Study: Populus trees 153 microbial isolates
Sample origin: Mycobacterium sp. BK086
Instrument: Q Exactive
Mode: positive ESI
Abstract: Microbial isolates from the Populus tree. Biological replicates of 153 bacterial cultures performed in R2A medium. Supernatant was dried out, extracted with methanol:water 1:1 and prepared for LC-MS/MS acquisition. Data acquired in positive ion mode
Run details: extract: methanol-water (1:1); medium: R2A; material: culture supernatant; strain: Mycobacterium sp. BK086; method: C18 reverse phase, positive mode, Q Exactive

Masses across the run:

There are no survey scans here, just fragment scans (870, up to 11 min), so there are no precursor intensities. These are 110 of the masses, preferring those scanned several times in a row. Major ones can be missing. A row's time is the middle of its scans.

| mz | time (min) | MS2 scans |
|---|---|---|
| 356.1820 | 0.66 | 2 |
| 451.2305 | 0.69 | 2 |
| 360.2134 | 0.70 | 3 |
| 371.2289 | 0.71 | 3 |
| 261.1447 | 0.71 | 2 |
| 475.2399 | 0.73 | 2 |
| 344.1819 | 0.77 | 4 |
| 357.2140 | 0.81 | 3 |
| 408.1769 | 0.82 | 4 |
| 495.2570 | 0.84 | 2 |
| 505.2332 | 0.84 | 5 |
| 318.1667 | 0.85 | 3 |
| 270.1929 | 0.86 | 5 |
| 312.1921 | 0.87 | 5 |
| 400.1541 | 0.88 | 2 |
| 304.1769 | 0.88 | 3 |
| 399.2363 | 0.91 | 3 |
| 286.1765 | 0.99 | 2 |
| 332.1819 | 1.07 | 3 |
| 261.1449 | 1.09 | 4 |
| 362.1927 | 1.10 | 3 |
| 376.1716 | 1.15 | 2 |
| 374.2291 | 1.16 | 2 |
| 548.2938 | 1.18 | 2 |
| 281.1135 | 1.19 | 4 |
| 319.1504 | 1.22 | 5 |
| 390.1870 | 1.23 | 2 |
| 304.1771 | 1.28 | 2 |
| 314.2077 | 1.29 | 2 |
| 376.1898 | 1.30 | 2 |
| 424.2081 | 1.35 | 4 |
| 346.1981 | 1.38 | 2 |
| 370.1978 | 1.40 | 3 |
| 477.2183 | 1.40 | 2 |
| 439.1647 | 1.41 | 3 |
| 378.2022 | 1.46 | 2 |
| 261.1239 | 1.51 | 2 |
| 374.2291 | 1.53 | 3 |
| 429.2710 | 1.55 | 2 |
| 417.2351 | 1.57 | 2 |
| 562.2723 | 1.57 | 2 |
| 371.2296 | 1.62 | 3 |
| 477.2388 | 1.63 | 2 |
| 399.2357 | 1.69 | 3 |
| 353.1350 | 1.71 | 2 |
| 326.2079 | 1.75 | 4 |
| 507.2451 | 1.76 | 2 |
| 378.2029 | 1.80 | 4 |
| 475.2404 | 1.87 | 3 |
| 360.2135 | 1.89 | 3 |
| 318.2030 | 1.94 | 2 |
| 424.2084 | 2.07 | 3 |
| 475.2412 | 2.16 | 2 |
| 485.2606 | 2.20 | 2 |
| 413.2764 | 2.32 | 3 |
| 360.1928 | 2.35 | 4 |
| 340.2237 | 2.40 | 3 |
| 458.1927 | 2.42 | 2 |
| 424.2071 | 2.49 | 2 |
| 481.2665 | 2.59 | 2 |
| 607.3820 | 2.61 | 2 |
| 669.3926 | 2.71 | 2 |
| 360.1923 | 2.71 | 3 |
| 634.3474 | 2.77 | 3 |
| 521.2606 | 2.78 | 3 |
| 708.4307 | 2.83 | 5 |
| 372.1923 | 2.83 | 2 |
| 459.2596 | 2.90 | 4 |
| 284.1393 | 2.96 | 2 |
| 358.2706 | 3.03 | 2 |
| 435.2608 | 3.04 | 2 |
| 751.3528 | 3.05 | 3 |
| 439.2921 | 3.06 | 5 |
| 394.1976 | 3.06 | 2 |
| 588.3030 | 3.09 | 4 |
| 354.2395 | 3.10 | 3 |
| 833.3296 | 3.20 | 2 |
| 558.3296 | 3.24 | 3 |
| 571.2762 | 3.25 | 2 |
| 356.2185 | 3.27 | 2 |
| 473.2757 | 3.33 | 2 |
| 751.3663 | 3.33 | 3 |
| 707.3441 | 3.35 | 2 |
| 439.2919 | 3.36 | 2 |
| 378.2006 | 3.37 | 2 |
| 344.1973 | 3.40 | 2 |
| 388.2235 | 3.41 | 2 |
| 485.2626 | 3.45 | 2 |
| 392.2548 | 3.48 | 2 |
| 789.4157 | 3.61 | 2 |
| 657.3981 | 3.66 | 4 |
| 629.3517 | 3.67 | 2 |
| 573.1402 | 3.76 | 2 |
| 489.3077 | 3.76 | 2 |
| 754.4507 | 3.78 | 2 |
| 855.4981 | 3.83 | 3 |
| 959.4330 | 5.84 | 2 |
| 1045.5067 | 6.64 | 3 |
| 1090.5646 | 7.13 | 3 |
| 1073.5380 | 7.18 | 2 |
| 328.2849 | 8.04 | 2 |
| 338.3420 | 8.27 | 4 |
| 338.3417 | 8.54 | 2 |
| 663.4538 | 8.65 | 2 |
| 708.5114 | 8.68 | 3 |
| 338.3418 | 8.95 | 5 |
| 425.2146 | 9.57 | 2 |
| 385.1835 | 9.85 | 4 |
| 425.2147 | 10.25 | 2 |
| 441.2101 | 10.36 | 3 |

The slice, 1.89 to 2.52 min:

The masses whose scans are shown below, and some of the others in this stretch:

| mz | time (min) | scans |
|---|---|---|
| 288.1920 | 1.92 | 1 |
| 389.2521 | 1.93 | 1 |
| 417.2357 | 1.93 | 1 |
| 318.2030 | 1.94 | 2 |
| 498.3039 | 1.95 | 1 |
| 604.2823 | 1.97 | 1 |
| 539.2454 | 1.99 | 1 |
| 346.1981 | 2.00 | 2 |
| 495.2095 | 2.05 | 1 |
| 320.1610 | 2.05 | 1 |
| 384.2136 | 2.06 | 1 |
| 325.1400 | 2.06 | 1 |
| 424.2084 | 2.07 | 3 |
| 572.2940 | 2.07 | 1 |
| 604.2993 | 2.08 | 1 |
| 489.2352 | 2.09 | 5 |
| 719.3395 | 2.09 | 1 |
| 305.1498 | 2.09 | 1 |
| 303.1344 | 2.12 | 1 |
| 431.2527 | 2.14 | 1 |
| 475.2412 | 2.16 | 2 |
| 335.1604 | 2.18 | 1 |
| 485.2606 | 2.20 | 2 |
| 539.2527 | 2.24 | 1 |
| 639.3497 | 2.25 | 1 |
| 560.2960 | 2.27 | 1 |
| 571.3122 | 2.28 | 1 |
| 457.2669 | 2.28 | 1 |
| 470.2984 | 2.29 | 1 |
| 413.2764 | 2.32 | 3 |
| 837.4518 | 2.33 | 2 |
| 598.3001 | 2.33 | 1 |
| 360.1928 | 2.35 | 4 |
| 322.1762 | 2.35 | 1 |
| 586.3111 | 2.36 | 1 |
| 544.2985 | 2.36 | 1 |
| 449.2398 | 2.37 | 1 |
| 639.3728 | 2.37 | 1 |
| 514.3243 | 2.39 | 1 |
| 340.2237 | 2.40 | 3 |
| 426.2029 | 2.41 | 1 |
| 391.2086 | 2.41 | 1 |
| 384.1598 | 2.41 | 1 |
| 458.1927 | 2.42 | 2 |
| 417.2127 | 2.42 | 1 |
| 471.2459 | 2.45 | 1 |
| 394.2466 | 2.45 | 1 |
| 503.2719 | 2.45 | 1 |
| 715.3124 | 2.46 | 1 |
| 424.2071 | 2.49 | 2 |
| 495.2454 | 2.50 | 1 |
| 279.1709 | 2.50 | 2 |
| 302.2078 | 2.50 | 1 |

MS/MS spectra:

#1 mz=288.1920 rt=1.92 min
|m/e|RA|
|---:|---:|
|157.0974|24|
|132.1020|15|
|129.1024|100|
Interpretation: C13H26N3O4+; most likely C13H25N3O4 as [M+H]+. No structure assigned. Likely class: Carboxylic acids and derivatives.
Peak formulas, by exact mass:
- 157.0974: C7H13N2O2+
- 132.1020: C6H14NO2+
Ranked candidates for C13H25N3O4 [M+H]+:
- Gly-Val-Leu, CC(C)CC(NC(=O)C(NC(=O)CN)C(C)C)C(=O)O 32%
- Gly-Val-Ile, CCC(C)C(NC(=O)C(NC(=O)CN)C(C)C)C(=O)O 7%
- other 61%

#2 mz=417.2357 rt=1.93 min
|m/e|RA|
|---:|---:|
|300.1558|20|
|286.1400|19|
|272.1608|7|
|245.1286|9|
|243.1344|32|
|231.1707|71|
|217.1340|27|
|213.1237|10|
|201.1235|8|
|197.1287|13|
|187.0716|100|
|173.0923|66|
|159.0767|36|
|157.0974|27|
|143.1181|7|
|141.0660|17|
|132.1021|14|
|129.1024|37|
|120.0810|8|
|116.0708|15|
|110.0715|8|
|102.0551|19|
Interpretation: C18H33N4O7+; most likely C18H32N4O7 as [M+H]+. No structure assigned.
Peak formulas, by exact mass:
- 300.1558: C13H22N3O5+
- 286.1400: C12H20N3O5+
- 272.1608: C12H22N3O4+
- 243.1344: C11H19N2O4+
- 231.1707: C11H23N2O3+
- 217.1340: C13H17N2O+
- 213.1237: C10H17N2O3+
- 201.1235: C9H17N2O3+
- 197.1287: C10H17N2O2+
- 187.0716: C7H11N2O4+
- 173.0923: C7H13N2O3+
- 159.0767: C6H11N2O3+
- 157.0974: C7H13N2O2+
- 143.1181: C7H15N2O+
- 141.0660: C6H9N2O2+
- 132.1021: C6H14NO2+
- 116.0708: C5H10NO2+
- 110.0715: C5H8N3+
- 102.0551: C4H8NO2+

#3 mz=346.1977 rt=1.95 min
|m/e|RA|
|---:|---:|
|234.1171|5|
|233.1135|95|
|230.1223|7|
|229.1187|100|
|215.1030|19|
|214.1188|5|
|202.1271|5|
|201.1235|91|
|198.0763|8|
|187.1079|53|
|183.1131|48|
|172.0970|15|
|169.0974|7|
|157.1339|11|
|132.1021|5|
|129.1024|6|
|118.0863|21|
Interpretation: C15H28N3O6+; most likely C15H27N3O6 as [M+H]+. No structure assigned.
Peak formulas, by exact mass:
- 233.1135: C9H17N2O5+
- 229.1187: C10H17N2O4+
- 215.1030: C9H15N2O4+
- 214.1188: C9H16N3O3+
- 201.1235: C9H17N2O3+
- 198.0763: C9H12NO4+
- 187.1079: C8H15N2O3+
- 183.1131: C9H15N2O2+
- 172.0970: C8H14NO3+
- 169.0974: C8H13N2O2+
- 157.1339: C8H17N2O+
- 132.1021: C6H14NO2+
- 118.0863: C5H12NO2+

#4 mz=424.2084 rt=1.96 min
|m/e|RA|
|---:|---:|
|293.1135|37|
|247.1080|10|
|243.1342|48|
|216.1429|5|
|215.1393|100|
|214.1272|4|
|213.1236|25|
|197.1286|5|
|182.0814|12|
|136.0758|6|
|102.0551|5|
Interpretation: Tentatively Ile-Tyr-Glu, CCC(C)C(N)C(=O)NC(Cc1ccc(O)cc1)C(=O)NC(CCC(=O)O)C(=O)O or a related isomer (C20H29N3O7, [M+H]+).
Peak formulas, by exact mass:
- 293.1135: C14H17N2O5+
- 247.1080: C13H15N2O3+
- 243.1342: C11H19N2O4+
- 215.1393: C10H19N2O3+
- 213.1236: C10H17N2O3+
- 197.1286: C10H17N2O2+
- 182.0814: C9H12NO3+
- 136.0758: C8H10NO+
- 102.0551: C4H8NO2+

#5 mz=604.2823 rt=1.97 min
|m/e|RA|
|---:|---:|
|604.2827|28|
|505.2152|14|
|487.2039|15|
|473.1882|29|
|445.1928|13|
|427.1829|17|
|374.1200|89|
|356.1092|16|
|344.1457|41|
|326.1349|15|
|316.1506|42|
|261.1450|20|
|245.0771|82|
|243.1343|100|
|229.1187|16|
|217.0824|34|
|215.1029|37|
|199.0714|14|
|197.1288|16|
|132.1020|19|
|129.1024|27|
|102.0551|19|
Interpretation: C25H42N5O12+; most likely C25H41N5O12 as [M+H]+. No structure assigned. Likely class: Carboxylic acids and derivatives.
Peak formulas, by exact mass:
- 604.2827: precursor
- 505.2152: C20H33N4O11+
- 487.2039: C20H31N4O10+
- 473.1882: C19H29N4O10+
- 445.1928: C18H29N4O9+
- 374.1200: C14H20N3O9+
- 356.1092: C14H18N3O8+
- 344.1457: C14H22N3O7+
- 326.1349: C14H20N3O6+
- 316.1506: C13H22N3O6+
- 261.1450: C11H21N2O5+
- 245.0771: C9H13N2O6+
- 243.1343: C11H19N2O4+
- 229.1187: C10H17N2O4+
- 217.0824: C8H13N2O5+
- 215.1029: C9H15N2O4+
- 199.0714: C8H11N2O4+
- 197.1288: C10H17N2O2+
- 132.1020: C6H14NO2+
- 102.0551: C4H8NO2+

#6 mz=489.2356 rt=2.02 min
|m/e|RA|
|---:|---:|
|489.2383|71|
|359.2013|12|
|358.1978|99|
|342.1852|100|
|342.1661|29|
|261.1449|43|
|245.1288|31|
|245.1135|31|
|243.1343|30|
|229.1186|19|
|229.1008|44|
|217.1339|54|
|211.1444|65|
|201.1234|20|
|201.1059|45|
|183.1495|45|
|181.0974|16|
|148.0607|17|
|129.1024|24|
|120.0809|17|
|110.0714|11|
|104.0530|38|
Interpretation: Ion formula probably C21H37N4O7S+.
Peak formulas, by exact mass:
- 489.2383: precursor
- 358.1978: C16H28N3O6+
- 342.1852: C16H28N3O3S+
- 342.1661: C15H24N3O6+
- 261.1449: C11H21N2O5+
- 245.1288: C14H17N2O2+
- 245.1135: C10H17N2O5+
- 243.1343: C11H19N2O4+
- 229.1186: C10H17N2O4+
- 217.1339: C13H17N2O+
- 211.1444: C11H19N2O2+
- 201.1234: C9H17N2O3+
- 201.1059: C9H17N2OS+
- 183.1495: C10H19N2O+
- 181.0974: C9H13N2O2+
- 148.0607: C5H10NO4+
- 110.0714: C5H8N3+
- 104.0530: C4H10NS+

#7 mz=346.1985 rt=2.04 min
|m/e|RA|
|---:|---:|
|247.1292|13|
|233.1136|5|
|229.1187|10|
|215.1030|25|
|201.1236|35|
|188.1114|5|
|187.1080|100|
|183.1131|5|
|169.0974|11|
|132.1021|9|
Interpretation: Tentatively Ile-Asp-Val, CCC(C)C(N)C(=O)NC(CC(=O)O)C(=O)NC(C(=O)O)C(C)C or a related isomer (C15H27N3O6, [M+H]+). Likely class: Polypeptides.
Peak formulas, by exact mass:
- 247.1292: C10H19N2O5+
- 233.1136: C9H17N2O5+
- 229.1187: C10H17N2O4+
- 215.1030: C9H15N2O4+
- 201.1236: C9H17N2O3+
- 187.1080: C8H15N2O3+
- 183.1131: C9H15N2O2+
- 169.0974: C8H13N2O2+
- 132.1021: C6H14NO2+

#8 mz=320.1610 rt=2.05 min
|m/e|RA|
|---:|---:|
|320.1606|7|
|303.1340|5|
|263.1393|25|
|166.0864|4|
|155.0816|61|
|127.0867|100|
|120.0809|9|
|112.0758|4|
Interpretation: [M+H]+ of C16H21N3O4; probably Gly-Pro-Phe, NCC(=O)N1CCCC1C(=O)NC(Cc1ccccc1)C(=O)O or a near isomer. Likely class: Polypeptides.
Peak formulas, by exact mass:
- 320.1606: precursor
- 303.1340: C16H19N2O4+
- 263.1393: C14H19N2O3+
- 166.0864: C9H12NO2+
- 155.0816: C7H11N2O2+
- 127.0867: C6H11N2O+
- 112.0758: C6H10NO+

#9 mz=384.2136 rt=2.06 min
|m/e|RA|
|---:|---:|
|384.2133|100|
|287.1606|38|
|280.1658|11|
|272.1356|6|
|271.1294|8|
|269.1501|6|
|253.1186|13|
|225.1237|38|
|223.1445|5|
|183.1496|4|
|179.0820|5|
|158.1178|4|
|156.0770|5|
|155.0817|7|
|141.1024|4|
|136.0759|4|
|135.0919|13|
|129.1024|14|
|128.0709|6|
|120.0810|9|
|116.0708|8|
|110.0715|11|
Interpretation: C18H30N3O6+; most likely C18H29N3O6 as [M+H]+. No structure assigned.
Peak formulas, by exact mass:
- 384.2133: precursor
- 287.1606: C13H23N2O5+
- 280.1658: C14H22N3O3+
- 271.1294: C12H19N2O5+
- 269.1501: C13H21N2O4+
- 253.1186: C12H17N2O4+
- 225.1237: C11H17N2O3+
- 223.1445: C12H19N2O2+
- 183.1496: C10H19N2O+
- 179.0820: C9H11N2O2+
- 158.1178: C8H16NO2+
- 156.0770: C6H10N3O2+
- 155.0817: C7H11N2O2+
- 141.1024: C7H13N2O+
- 136.0759: C8H10NO+
- 135.0919: C8H11N2+
- 128.0709: C6H10NO2+
- 116.0708: C5H10NO2+
- 110.0715: C5H8N3+

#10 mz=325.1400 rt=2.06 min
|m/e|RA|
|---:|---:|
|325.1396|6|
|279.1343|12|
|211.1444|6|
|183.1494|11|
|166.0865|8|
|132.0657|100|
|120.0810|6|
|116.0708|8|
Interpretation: C15H21N2O6+; most likely C15H20N2O6 as [M+H]+. No structure assigned. Likely class: Carboxylic acids and derivatives.
Peak formulas, by exact mass:
- 325.1396: precursor
- 279.1343: C14H19N2O4+
- 211.1444: C11H19N2O2+
- 166.0865: C9H12NO2+
- 132.0657: C5H10NO3+
- 116.0708: C5H10NO2+

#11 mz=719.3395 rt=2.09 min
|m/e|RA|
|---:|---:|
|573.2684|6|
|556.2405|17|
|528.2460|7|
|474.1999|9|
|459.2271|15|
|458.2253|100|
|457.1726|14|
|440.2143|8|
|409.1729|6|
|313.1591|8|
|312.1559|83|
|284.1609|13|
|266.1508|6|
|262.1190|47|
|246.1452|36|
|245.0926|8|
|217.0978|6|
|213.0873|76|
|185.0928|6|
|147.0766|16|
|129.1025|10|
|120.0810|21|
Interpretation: C32H47N8O11+; most likely C32H46N8O11 as [M+H]+. No structure assigned. Likely class: Polypeptides.
Peak formulas, by exact mass:
- 556.2405: C27H34N5O8+
- 474.1999: C22H28N5O7+
- 458.2253: C19H32N5O8+
- 284.1609: C13H22N3O4+
- 266.1508: C13H20N3O3+
- 262.1190: C13H16N3O3+
- 246.1452: C10H20N3O4+
- 245.0926: C13H13N2O3+
- 217.0978: C12H13N2O2+
- 213.0873: C9H13N2O4+
- 185.0928: C8H13N2O3+
- 147.0766: C5H11N2O3+
Ranked candidates for C32H46N8O11 [M+H]+:
- CC(C)C(NC(=O)C(CC(=O)O)NC(=O)C1CCCN1C(=O)C(CC(N)=O)NC(=O)C(N)Cc1ccccc1)C(=O)NC(CCC(N)=O)C(=O)O (in silico) 16%
- other 84%

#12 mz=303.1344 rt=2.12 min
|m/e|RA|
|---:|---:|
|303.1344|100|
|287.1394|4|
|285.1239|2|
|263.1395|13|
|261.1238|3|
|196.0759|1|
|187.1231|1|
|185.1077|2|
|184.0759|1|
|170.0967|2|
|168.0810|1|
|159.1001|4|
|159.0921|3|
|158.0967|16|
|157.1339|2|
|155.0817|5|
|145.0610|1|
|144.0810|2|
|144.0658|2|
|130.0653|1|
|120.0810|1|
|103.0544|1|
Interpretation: Comes out with scan 8, and the two masses fit one molecule, C16H21N3O4, as [M+H]+ there and [M+H-NH3]+ here. That would make the ion C16H19N2O4+.
Peak formulas, by exact mass:
- 303.1344: precursor
- 285.1239: C16H17N2O3+
- 261.1238: C14H17N2O3+
- 196.0759: C13H10NO+
- 187.1231: C12H15N2+
- 185.1077: C12H13N2+
- 184.0759: C12H10NO+
- 170.0967: C12H12N+
- 168.0810: C12H10N+
- 159.0921: C10H11N2+
- 158.0967: C11H12N+
- 155.0817: C7H11N2O2+
- 145.0610: C5H9N2O3+
- 144.0810: C10H10N+
- 144.0658: C6H10NO3+
- 130.0653: C9H8N+
- 103.0544: C8H7+

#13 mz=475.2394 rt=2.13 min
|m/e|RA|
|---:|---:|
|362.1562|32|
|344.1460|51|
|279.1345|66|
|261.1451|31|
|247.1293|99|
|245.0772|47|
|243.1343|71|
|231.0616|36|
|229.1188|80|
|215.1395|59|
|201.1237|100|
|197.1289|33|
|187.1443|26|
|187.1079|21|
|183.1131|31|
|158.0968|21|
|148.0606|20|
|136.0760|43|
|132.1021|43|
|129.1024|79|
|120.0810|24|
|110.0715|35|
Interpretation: C20H35N4O9+; most likely C20H34N4O9 as [M+H]+. No structure assigned.
Peak formulas, by exact mass:
- 362.1562: C14H24N3O8+
- 344.1460: C14H22N3O7+
- 279.1345: C14H19N2O4+
- 261.1451: C11H21N2O5+
- 247.1293: C10H19N2O5+
- 245.0772: C9H13N2O6+
- 243.1343: C11H19N2O4+
- 231.0616: C8H11N2O6+
- 229.1188: C10H17N2O4+
- 215.1395: C10H19N2O3+
- 201.1237: C9H17N2O3+
- 197.1289: C10H17N2O2+
- 187.1443: C9H19N2O2+
- 187.1079: C8H15N2O3+
- 183.1131: C9H15N2O2+
- 158.0968: C11H12N+
- 148.0606: C5H10NO4+
- 136.0760: C8H10NO+
- 132.1021: C6H14NO2+
- 110.0715: C5H8N3+

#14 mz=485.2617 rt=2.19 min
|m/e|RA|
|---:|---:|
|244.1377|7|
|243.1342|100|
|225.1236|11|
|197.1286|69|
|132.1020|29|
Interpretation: The ion is C22H37N4O8+.
Peak formulas, by exact mass:
- 243.1342: C11H19N2O4+
- 225.1236: C11H17N2O3+
- 197.1286: C10H17N2O2+
- 132.1020: C6H14NO2+

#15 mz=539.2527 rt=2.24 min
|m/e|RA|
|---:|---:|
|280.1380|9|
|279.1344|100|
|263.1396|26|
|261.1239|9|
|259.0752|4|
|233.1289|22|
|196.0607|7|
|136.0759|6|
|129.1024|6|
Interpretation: C28H35N4O7+; most likely C28H34N4O7 as [M+H]+. No structure assigned.
Peak formulas, by exact mass:
- 279.1344: C14H19N2O4+
- 263.1396: C14H19N2O3+
- 261.1239: C14H17N2O3+
- 259.0752: C18H11O2+
- 233.1289: C13H17N2O2+
- 196.0607: C9H10NO4+
- 136.0759: C8H10NO+
Ranked candidates for C28H34N4O7 [M+H]+:
- O=C(O)C(Cc1ccc(O)cc1)NC(=O)C1CCCN1C(=O)C(Cc1ccc(O)cc1)NC(=O)C1CCCN1 (in silico) 13%
- O=C(O)C(Cc1ccccc1)NC(=O)C1CC(O)CN1C(=O)C(Cc1ccc(O)cc1)NC(=O)C1CCCN1 (in silico) 4%
- other 83%

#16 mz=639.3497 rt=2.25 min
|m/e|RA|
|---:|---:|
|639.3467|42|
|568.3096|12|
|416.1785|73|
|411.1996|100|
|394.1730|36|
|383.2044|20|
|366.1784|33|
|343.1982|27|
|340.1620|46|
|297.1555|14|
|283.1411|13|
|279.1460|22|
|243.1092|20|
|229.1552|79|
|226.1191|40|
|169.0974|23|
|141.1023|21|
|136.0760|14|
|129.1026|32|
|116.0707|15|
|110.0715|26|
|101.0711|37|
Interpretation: C28H47N8O9+; most likely C28H46N8O9 as [M+H]+. No structure assigned.
Peak formulas, by exact mass:
- 639.3467: precursor
- 568.3096: C25H42N7O8+
- 416.1785: C16H26N5O8+
- 411.1996: C17H27N6O6+
- 394.1730: C17H24N5O6+
- 383.2044: C16H27N6O5+
- 366.1784: C16H24N5O5+
- 340.1620: C14H22N5O5+
- 279.1460: C13H19N4O3+
- 243.1092: C9H15N4O4+
- 229.1552: C11H21N2O3+
- 226.1191: C10H16N3O3+
- 169.0974: C8H13N2O2+
- 141.1023: C7H13N2O+
- 136.0760: C8H10NO+
- 116.0707: C5H10NO2+
- 110.0715: C5H8N3+
- 101.0711: C4H9N2O+

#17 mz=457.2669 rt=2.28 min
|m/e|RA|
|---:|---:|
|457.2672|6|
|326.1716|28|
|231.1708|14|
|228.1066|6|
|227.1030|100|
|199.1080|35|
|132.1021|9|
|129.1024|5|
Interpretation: C21H37N4O7+; most likely C21H36N4O7 as [M+H]+. No structure assigned.
Peak formulas, by exact mass:
- 457.2672: precursor
- 326.1716: C15H24N3O5+
- 231.1708: C11H23N2O3+
- 227.1030: C10H15N2O4+
- 199.1080: C9H15N2O3+
- 132.1021: C6H14NO2+

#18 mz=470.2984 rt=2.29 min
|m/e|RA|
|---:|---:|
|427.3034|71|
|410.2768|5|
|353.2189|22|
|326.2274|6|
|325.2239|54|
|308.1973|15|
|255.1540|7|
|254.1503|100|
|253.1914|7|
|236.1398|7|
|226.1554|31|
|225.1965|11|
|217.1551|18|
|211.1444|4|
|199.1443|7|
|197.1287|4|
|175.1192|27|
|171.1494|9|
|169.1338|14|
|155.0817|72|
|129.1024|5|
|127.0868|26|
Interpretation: C22H40N5O6+; most likely C22H39N5O6 as [M+H]+. No structure assigned.
Peak formulas, by exact mass:
- 410.2768: C20H36N5O4+
- 353.2189: C17H29N4O4+
- 325.2239: C16H29N4O3+
- 308.1973: C16H26N3O3+
- 254.1503: C12H20N3O3+
- 253.1914: C14H25N2O2+
- 236.1398: C12H18N3O2+
- 226.1554: C11H20N3O2+
- 225.1965: C13H25N2O+
- 217.1551: C10H21N2O3+
- 211.1444: C11H19N2O2+
- 199.1443: C10H19N2O2+
- 197.1287: C10H17N2O2+
- 175.1192: C6H15N4O2+
- 171.1494: C9H19N2O+
- 169.1338: C9H17N2O+
- 155.0817: C7H11N2O2+
- 127.0868: C6H11N2O+
Ranked candidates for C22H39N5O6 [M+H]+:
- CC(C)C(NC(=O)C(NC(=O)C(NC(=O)C1CCCN1C(=O)CN)C(C)C)C(C)C)C(=O)O (in silico) 12%
- other 88%

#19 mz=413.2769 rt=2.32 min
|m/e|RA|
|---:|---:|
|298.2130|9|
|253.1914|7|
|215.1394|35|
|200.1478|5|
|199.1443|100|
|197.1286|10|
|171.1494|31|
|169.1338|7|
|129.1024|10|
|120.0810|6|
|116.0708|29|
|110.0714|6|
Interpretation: C20H37N4O5+; most likely C20H36N4O5 as [M+H]+. No structure assigned.
Peak formulas, by exact mass:
- 298.2130: C15H28N3O3+
- 253.1914: C14H25N2O2+
- 215.1394: C10H19N2O3+
- 199.1443: C10H19N2O2+
- 197.1286: C10H17N2O2+
- 171.1494: C9H19N2O+
- 169.1338: C9H17N2O+
- 116.0708: C5H10NO2+
- 110.0714: C5H8N3+
Ranked candidates for C20H36N4O5 [M+H]+:
- CC(C)C(N)C(=O)NC(C(=O)NC(C(=O)N1CCCC1C(=O)O)C(C)C)C(C)C (in silico) 10%
- other 90%

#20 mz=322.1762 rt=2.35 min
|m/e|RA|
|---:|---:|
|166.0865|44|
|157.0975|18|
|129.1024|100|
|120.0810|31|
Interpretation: C16H24N3O4+; most likely C16H23N3O4 as [M+H]+. No structure assigned.
Peak formulas, by exact mass:
- 166.0865: C9H12NO2+
- 157.0975: C7H13N2O2+

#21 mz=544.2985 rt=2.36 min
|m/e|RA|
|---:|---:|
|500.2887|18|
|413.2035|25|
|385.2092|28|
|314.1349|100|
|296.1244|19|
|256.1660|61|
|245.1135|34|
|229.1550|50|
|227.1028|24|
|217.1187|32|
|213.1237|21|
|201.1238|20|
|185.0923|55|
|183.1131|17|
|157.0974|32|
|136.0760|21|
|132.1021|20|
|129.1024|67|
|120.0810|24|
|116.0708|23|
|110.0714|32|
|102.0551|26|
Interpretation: C24H42N5O9+; most likely C24H41N5O9 as [M+H]+. No structure assigned.
Peak formulas, by exact mass:
- 413.2035: C18H29N4O7+
- 385.2092: C17H29N4O6+
- 314.1349: C13H20N3O6+
- 296.1244: C13H18N3O5+
- 256.1660: C12H22N3O3+
- 245.1135: C10H17N2O5+
- 229.1550: C11H21N2O3+
- 227.1028: C10H15N2O4+
- 217.1187: C9H17N2O4+
- 213.1237: C10H17N2O3+
- 201.1238: C9H17N2O3+
- 185.0923: C8H13N2O3+
- 183.1131: C9H15N2O2+
- 157.0974: C7H13N2O2+
- 136.0760: C8H10NO+
- 132.1021: C6H14NO2+
- 116.0708: C5H10NO2+
- 110.0714: C5H8N3+
- 102.0551: C4H8NO2+
Ranked candidates for C24H41N5O9 [M+H]+:
- CC(C)CC(NC(=O)C(NC(=O)C(CCC(=O)O)NC(=O)C1CCCN1C(=O)C(N)CO)C(C)C)C(=O)O (in silico) 10%
- CCC(C)C(NC(=O)C(NC(=O)C(CCC(=O)O)NC(=O)C1CCCN1C(=O)C(N)CO)C(C)C)C(=O)O (in silico) 5%
- other 85%

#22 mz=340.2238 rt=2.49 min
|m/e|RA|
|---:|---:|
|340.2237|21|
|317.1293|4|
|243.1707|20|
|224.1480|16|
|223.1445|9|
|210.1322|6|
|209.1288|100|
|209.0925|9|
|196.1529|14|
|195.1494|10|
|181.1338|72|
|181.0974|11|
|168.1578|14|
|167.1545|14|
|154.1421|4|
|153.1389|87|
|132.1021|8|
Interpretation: C17H30N3O4+; most likely C17H29N3O4 as [M+H]+. No structure assigned.
Peak formulas, by exact mass:
- 340.2237: precursor
- 243.1707: C12H23N2O3+
- 223.1445: C12H19N2O2+
- 209.1288: C11H17N2O2+
- 209.0925: C10H13N2O3+
- 195.1494: C11H19N2O+
- 181.1338: C10H17N2O+
- 181.0974: C9H13N2O2+
- 167.1545: C10H19N2+
- 153.1389: C9H17N2+
- 132.1021: C6H14NO2+

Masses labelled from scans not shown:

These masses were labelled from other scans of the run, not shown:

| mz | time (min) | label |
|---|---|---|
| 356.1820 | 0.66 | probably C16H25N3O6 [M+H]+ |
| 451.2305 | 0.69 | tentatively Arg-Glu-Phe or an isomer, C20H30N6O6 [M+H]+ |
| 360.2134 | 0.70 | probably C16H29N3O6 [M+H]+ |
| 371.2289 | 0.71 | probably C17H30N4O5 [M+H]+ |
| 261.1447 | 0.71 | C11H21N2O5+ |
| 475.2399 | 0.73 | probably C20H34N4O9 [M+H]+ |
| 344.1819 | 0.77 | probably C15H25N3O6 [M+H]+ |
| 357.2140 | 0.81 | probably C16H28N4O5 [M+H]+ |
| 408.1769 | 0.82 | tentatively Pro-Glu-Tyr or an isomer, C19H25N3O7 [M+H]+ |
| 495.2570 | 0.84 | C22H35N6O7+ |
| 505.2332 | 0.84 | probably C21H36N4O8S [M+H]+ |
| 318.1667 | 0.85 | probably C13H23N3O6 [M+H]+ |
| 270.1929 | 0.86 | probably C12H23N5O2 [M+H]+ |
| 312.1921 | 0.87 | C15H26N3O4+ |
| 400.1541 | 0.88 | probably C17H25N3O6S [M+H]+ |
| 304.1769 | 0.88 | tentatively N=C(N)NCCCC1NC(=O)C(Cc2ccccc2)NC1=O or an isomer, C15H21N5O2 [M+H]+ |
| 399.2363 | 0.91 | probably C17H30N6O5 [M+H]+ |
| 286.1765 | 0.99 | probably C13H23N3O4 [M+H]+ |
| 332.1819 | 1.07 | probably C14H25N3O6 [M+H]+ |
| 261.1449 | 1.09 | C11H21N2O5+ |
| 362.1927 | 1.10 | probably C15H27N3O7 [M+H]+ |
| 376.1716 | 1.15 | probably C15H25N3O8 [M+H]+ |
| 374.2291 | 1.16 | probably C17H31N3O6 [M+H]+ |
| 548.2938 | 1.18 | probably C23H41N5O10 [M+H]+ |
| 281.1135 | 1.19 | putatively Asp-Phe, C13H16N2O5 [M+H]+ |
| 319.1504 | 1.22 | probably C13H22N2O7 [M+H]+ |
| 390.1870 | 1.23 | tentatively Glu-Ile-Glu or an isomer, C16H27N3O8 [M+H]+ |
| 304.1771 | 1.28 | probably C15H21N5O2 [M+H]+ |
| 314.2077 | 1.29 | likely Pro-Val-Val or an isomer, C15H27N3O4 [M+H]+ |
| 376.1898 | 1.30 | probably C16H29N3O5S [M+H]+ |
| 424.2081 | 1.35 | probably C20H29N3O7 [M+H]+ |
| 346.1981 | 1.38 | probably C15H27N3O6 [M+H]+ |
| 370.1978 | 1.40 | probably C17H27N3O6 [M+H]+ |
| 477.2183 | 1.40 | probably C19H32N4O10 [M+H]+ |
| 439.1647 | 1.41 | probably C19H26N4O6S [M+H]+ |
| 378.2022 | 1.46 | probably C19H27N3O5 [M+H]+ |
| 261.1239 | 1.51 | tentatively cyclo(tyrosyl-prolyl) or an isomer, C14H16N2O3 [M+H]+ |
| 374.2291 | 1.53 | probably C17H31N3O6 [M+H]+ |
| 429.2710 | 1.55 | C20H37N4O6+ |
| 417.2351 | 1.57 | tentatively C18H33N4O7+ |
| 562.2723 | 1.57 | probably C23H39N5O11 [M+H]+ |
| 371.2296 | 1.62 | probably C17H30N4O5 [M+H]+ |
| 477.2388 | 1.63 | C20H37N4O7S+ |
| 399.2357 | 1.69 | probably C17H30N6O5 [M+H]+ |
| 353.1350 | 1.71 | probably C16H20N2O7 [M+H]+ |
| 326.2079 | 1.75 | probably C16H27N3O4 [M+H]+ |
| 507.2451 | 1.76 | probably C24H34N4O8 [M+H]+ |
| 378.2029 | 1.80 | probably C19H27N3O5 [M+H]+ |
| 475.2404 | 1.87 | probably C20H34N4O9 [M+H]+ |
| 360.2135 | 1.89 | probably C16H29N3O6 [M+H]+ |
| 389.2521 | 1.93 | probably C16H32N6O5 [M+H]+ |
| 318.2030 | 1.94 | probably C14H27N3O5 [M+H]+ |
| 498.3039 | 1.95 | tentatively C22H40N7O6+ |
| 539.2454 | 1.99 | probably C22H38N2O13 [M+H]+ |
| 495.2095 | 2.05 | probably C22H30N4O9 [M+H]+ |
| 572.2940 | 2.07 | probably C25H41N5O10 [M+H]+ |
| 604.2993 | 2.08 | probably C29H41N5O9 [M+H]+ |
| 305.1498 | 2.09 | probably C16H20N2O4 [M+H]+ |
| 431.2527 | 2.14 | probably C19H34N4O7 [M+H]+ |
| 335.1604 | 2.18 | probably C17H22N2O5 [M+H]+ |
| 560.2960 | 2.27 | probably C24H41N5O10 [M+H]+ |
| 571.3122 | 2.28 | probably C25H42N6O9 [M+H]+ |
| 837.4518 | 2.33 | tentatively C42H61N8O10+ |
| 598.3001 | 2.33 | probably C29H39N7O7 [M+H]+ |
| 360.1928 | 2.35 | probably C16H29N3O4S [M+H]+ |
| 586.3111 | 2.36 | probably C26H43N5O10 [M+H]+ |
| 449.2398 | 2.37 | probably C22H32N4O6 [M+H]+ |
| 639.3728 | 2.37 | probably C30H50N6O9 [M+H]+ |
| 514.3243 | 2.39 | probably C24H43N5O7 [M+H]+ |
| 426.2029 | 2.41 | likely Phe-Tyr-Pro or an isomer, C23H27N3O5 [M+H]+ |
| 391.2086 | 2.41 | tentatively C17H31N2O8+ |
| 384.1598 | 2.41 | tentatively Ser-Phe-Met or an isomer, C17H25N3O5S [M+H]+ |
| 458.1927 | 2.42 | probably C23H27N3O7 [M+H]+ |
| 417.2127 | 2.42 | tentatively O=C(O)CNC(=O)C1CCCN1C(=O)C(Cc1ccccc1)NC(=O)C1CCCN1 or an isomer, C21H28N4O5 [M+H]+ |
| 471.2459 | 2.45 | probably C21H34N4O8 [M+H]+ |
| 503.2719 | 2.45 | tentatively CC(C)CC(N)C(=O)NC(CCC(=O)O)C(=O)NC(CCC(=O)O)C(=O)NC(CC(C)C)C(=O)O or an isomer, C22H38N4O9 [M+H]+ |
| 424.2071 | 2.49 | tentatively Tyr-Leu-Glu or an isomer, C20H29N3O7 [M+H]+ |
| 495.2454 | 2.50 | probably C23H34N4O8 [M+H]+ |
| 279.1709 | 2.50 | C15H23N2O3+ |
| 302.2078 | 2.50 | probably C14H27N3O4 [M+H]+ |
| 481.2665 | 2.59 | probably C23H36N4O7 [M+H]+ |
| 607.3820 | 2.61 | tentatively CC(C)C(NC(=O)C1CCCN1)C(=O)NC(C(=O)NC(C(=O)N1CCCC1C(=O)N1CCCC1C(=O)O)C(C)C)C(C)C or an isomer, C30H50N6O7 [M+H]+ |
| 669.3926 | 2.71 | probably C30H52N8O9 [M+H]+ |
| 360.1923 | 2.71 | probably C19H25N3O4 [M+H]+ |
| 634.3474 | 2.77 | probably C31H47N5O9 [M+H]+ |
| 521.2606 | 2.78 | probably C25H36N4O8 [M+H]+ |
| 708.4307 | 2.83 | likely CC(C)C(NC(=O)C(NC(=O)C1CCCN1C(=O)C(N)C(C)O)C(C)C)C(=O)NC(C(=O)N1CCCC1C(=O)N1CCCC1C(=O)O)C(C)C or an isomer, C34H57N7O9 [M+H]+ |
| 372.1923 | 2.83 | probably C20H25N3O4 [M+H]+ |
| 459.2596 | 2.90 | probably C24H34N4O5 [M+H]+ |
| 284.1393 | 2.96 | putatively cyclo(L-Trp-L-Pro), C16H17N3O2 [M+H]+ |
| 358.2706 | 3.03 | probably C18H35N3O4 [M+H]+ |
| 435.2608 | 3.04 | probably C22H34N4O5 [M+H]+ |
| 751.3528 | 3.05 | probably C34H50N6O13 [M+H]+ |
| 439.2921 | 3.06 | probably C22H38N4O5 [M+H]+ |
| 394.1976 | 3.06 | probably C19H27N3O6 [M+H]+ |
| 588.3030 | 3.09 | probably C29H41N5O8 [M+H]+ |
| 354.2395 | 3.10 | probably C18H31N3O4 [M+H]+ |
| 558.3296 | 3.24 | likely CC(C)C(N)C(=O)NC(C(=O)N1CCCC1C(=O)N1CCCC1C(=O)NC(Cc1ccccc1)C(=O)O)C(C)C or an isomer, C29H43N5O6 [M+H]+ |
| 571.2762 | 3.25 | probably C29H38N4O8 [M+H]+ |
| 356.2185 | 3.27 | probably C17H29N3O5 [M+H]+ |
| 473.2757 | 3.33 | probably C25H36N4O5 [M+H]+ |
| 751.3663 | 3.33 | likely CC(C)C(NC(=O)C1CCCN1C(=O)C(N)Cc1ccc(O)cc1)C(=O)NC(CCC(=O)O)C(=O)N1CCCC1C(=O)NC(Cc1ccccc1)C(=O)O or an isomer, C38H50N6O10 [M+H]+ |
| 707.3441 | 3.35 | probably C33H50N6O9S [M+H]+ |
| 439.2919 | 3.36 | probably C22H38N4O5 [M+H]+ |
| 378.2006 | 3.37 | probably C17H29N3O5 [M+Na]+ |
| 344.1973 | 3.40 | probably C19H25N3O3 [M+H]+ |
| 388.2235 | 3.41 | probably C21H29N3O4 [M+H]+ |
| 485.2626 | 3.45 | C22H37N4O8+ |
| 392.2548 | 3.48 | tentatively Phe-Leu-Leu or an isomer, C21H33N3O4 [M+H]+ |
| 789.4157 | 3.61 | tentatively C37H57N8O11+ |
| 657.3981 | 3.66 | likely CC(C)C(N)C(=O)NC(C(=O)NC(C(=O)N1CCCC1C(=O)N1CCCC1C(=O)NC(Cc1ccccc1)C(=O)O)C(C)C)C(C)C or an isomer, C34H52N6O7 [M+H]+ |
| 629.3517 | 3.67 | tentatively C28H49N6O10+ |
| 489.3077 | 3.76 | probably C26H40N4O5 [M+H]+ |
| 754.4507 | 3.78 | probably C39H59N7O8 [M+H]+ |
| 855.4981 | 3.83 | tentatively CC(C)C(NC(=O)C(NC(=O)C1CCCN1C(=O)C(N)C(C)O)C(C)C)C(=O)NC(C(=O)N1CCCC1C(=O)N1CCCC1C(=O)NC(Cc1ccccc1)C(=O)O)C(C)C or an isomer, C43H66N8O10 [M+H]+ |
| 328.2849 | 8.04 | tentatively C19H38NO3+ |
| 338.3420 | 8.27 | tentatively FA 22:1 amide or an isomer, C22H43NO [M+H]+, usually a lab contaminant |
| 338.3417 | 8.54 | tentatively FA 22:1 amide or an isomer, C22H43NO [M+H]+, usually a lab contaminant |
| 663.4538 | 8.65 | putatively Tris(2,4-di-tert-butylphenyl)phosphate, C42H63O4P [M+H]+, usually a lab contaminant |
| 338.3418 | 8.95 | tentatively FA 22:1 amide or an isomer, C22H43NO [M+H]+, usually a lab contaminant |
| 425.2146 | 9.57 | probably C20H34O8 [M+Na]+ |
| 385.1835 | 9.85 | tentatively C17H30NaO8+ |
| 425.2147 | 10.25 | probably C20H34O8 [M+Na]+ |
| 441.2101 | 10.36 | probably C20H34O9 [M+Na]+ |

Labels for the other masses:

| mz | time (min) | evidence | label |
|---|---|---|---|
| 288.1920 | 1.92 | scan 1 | probably C13H25N3O4 [M+H]+ |
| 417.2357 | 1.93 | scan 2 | probably C18H32N4O7 [M+H]+ |
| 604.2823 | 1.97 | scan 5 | probably C25H41N5O12 [M+H]+ |
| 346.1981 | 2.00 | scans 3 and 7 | tentatively Ile-Asp-Val or an isomer, C15H27N3O6 [M+H]+ |
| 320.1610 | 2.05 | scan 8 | likely Gly-Pro-Phe or an isomer, C16H21N3O4 [M+H]+ |
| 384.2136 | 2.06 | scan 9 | probably C18H29N3O6 [M+H]+ |
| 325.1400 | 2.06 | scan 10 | probably C15H20N2O6 [M+H]+ |
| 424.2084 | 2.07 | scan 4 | tentatively Ile-Tyr-Glu or an isomer, C20H29N3O7 [M+H]+ |
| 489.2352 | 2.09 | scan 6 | tentatively C21H37N4O7S+ |
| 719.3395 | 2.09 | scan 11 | probably C32H46N8O11 [M+H]+ |
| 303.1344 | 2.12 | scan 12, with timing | probably [M+H-NH3]+ of the molecule that gives 320.1610 (likely Gly-Pro-Phe or an isomer) |
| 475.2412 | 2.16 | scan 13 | probably C20H34N4O9 [M+H]+ |
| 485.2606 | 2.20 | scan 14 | C22H37N4O8+ |
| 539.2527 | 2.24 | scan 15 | probably C28H34N4O7 [M+H]+ |
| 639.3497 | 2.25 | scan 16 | probably C28H46N8O9 [M+H]+ |
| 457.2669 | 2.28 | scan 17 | probably C21H36N4O7 [M+H]+ |
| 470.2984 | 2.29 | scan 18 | probably C22H39N5O6 [M+H]+ |
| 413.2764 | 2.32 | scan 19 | probably C20H36N4O5 [M+H]+ |
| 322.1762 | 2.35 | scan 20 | probably C16H23N3O4 [M+H]+ |
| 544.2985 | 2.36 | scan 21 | probably C24H41N5O9 [M+H]+ |
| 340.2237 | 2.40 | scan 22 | probably C17H29N3O4 [M+H]+ |
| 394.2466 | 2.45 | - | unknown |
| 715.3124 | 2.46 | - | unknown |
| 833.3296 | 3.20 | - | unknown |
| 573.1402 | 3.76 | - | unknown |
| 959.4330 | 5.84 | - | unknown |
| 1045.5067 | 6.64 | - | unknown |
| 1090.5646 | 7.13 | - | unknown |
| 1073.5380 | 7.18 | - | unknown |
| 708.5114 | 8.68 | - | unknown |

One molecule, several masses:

- At 2.05 min, 2 masses probably come from one molecule, likely Gly-Pro-Phe or an isomer (C16H21N3O4): 320.1610 [M+H]+ and 303.1344 [M+H-NH3]+.